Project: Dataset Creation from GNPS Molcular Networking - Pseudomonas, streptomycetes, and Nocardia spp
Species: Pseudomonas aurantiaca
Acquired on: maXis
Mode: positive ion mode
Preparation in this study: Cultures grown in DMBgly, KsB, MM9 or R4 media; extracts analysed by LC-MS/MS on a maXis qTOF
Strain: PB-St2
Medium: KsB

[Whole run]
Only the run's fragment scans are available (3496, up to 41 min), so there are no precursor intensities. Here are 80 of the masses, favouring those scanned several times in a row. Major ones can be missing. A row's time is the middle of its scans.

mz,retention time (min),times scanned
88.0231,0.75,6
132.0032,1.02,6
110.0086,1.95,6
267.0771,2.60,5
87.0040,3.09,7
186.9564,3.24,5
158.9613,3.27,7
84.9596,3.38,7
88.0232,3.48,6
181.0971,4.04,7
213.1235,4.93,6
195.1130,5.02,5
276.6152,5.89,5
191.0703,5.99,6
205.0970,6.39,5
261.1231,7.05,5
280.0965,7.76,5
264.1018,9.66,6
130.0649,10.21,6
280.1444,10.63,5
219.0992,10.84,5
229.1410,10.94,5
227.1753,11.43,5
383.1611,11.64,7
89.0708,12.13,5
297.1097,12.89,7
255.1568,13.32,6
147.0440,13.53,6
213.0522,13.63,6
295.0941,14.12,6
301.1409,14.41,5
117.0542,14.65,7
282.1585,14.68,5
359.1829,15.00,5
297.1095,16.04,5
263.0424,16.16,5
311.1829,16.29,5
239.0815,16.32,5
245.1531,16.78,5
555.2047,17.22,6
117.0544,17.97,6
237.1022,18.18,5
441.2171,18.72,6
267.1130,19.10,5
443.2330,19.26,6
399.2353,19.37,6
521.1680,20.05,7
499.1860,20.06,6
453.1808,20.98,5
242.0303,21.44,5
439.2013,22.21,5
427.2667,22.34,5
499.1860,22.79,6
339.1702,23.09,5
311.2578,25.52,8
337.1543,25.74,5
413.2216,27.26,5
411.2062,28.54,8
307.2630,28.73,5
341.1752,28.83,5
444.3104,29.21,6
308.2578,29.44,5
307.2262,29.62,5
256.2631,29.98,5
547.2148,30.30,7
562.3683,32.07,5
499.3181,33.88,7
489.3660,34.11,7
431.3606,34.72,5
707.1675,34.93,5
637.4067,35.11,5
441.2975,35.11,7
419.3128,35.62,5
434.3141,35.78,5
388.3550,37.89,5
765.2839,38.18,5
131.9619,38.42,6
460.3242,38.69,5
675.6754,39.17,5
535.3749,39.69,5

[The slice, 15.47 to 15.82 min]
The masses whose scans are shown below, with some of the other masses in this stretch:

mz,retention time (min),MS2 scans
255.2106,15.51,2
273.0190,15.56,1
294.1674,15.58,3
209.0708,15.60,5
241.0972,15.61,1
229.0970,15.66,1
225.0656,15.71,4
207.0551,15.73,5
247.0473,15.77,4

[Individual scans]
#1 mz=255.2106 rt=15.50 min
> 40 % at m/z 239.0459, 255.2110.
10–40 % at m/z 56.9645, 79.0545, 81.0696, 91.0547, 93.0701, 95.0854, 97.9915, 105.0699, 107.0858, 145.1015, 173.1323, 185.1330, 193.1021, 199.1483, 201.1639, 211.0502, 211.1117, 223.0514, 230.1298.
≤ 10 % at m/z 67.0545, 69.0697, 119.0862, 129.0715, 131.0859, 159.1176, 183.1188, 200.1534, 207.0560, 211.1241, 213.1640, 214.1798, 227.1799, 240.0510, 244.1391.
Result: Tentative composition C19H27+. This scan alone may not settle the call.

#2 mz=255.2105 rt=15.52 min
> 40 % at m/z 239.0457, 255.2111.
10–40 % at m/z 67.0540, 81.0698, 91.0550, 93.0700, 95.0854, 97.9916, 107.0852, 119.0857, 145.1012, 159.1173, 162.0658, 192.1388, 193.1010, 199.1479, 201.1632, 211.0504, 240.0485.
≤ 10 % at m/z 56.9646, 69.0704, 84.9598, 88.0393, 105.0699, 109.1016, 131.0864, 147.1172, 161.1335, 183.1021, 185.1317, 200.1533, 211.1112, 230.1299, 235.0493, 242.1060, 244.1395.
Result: Tentative composition C19H27+. This scan alone may not settle the call.

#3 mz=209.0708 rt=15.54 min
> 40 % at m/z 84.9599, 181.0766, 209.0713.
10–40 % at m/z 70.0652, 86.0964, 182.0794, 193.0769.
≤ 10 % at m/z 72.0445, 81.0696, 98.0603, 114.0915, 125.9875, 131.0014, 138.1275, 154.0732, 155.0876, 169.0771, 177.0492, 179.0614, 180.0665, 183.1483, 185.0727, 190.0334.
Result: Ion C13H9N2O+, likely [M+H]+ of C13H8N2O; structure open.

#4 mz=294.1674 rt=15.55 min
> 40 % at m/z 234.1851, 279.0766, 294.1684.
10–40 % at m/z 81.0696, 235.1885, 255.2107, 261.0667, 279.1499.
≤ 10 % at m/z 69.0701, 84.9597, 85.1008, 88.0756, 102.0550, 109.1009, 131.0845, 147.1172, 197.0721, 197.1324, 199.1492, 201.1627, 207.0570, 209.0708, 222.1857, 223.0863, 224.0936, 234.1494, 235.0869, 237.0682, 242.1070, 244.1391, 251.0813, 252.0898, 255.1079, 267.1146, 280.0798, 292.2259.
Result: Fragments with one fitting formula: 109.1009 C8H13+, 102.0550 C4H8NO2+, 88.0756 C4H10NO+, 85.1008 C6H13+, 81.0696 C6H9+, 69.0701 C5H9+. Formula: undetermined. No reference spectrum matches.

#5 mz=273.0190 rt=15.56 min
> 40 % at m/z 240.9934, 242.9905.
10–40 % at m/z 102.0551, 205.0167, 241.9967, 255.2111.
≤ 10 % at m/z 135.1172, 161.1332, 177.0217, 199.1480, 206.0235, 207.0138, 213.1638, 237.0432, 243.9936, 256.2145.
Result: Ion C11H11Cl2N2O2+, likely [M+H]+ of C11H10Cl2N2O2; structure open. (p = 0.93).
Peaks: 240.9934: C10H7Cl2N2O+ | 237.0432: C11H10ClN2O2+ | 205.0167: C10H6ClN2O+ | 102.0551: C4H8NO2+

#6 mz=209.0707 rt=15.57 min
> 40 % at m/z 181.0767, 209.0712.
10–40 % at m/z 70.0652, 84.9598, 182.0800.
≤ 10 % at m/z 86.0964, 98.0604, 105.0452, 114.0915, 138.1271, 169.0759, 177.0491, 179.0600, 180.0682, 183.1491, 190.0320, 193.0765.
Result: Ion C13H9N2O+, likely [M+H]+ of C13H8N2O; structure open. (p = 0.90).
Peaks: 209.0712: C13H9N2O+ (precursor) | 181.0767: C12H9N2+

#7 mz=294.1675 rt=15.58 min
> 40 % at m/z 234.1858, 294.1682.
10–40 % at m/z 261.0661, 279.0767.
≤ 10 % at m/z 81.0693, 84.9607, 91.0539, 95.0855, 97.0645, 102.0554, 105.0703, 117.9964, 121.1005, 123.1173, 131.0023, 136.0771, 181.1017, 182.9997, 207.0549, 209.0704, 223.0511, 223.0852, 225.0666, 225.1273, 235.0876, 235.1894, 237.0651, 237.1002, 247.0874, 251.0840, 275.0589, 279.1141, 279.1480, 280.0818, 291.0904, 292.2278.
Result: Fragments with one fitting formula: 123.1173 C9H15+, 95.0855 C7H11+, 91.0539 C7H7+. Formula: undetermined. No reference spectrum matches.

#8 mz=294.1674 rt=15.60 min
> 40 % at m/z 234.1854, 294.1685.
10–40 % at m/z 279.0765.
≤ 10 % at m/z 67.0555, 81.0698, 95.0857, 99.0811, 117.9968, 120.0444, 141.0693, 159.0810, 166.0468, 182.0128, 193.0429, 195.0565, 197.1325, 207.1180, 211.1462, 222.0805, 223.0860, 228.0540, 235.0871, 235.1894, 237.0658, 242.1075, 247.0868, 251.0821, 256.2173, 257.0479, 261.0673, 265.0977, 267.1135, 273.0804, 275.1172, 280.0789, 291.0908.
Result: Fragments with one fitting formula: 99.0811 C6H11O+, 95.0857 C7H11+, 81.0698 C6H9+. Formula: undetermined. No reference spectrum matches.

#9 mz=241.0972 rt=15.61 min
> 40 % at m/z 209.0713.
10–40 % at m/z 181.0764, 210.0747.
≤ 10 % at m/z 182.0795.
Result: Ion C14H13N2O2+, likely [M+H]+ of C14H12N2O2; structure open. (p = 0.98).
Peaks: 209.0713: C13H9N2O+ | 181.0764: C12H9N2+
Possible structures for C14H12N2O2 [M+H]+ (probability): methyl 5,10-dihydrophenazine-1-carboxylate, COC(=O)c1cccc2c1Nc1ccccc1N2 0.40 | other 0.60

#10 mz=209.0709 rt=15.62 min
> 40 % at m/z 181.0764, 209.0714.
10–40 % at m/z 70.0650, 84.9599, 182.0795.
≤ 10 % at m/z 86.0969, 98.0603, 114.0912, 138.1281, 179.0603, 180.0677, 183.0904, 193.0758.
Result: Ion formula C13H9N2O+; adduct and structure open. This scan alone may not settle the call. (p = 0.98).
Peaks: 209.0714: C13H9N2O+ (precursor) | 181.0764: C12H9N2+

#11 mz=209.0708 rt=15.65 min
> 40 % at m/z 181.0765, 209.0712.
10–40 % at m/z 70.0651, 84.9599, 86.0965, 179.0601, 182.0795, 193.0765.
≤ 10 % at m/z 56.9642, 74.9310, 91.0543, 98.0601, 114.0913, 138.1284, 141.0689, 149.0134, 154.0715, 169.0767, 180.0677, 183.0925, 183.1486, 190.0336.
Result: Ion formula C13H9N2O+; adduct and structure open. This scan alone may not settle the call. (p = 0.98).
Peaks: 209.0712: C13H9N2O+ (precursor) | 181.0765: C12H9N2+ | 179.0601: C12H7N2+

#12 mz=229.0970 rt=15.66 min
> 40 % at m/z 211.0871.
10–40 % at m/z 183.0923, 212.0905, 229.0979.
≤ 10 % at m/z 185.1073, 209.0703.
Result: Ion C13H13N2O2+, likely [M+H]+ of C13H12N2O2; structure open. (p = 0.92).
Peaks: 229.0979: C13H13N2O2+ (precursor) | 211.0871: C13H11N2O+ | 183.0923: C12H11N2+
Possible structures for C13H12N2O2 [M+H]+ (probability): 2-(2-aminoanilino)benzoic acid, Nc1ccccc1Nc1ccccc1C(=O)O 0.09 | Sphecoline A, CC(O)c1[nH]c(=O)cc2c1[nH]c1ccccc12 0.05 | 1-(9H-pyrido[3,4-b]indol-1-yl)ethane-1,2-diol, OCC(O)c1nccc2c1[nH]c1ccccc12 0.04 | 6,7,8,9-tetrahydrophenazine-1-carboxylic acid, O=C(O)c1cccc2nc3c(nc12)CCCC3 0.03 | other 0.79

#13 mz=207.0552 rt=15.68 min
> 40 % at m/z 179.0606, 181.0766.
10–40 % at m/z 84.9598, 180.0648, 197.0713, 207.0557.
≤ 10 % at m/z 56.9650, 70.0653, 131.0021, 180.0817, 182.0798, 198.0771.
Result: Ion formula C13H7N2O+; adduct and structure open. This scan alone may not settle the call. Some main peaks are unassigned, so the spectrum may be mixed.

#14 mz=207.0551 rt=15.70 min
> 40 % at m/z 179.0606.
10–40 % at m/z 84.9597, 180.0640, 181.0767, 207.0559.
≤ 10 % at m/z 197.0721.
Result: Ion formula C13H7N2O+; adduct and structure open. This scan alone may not settle the call. (p = 0.98).
Peaks: 207.0559: C13H7N2O+ (precursor) | 179.0606: C12H7N2+

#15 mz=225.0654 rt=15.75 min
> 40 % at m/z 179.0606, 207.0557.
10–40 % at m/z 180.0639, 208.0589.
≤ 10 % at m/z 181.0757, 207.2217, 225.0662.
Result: phenazine-1-carboxylic acid, O=C(O)c1cccc2nc3ccccc3nc12 or a close isomer (C13H8N2O2, [M+H]+). (p = 0.95). Likely class: Diazanaphthalenes.
Peaks: 225.0662: C13H9N2O2+ (precursor) | 207.0557: C13H7N2O+ | 179.0606: C12H7N2+
Possible structures for C13H8N2O2 [M+H]+ (probability): phenazine-1-carboxylic acid, O=C(O)c1cccc2nc3ccccc3nc12 0.48 | other 0.52

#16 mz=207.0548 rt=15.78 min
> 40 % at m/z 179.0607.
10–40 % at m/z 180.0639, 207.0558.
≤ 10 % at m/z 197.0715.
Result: Appears at about the same time as scan 15, and together they fit one molecule, C13H8N2O2, as [M+H]+ there and [M+H-H2O]+ here. The ion is then C13H7N2O+.
Peaks: 207.0558: C13H7N2O+ (precursor) | 179.0607: C12H7N2+

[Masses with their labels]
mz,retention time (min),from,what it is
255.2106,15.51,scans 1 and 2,tentatively C19H27+
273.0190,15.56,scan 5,probably C11H10Cl2N2O2 [M+H]+
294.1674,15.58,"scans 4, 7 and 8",no label
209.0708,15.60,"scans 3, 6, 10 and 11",probably C13H8N2O [M+H]+
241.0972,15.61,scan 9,probably C14H12N2O2 [M+H]+
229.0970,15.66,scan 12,probably C13H12N2O2 [M+H]+
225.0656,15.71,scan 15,"phenazine-1-carboxylic acid or an isomer, C13H8N2O2 [M+H]+"
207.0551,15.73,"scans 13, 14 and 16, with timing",probably [M+H-H2O]+ of the molecule that gives 225.0656 (phenazine-1-carboxylic acid or an isomer)
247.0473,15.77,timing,probably [M+Na]+ of the molecule that gives 225.0656 (phenazine-1-carboxylic acid or an isomer)

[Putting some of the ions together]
- At 15.71 min, 3 masses probably come from one molecule, phenazine-1-carboxylic acid or an isomer (C13H8N2O2): 225.0656 [M+H]+, 247.0473 [M+Na]+ and 207.0551 [M+H-H2O]+.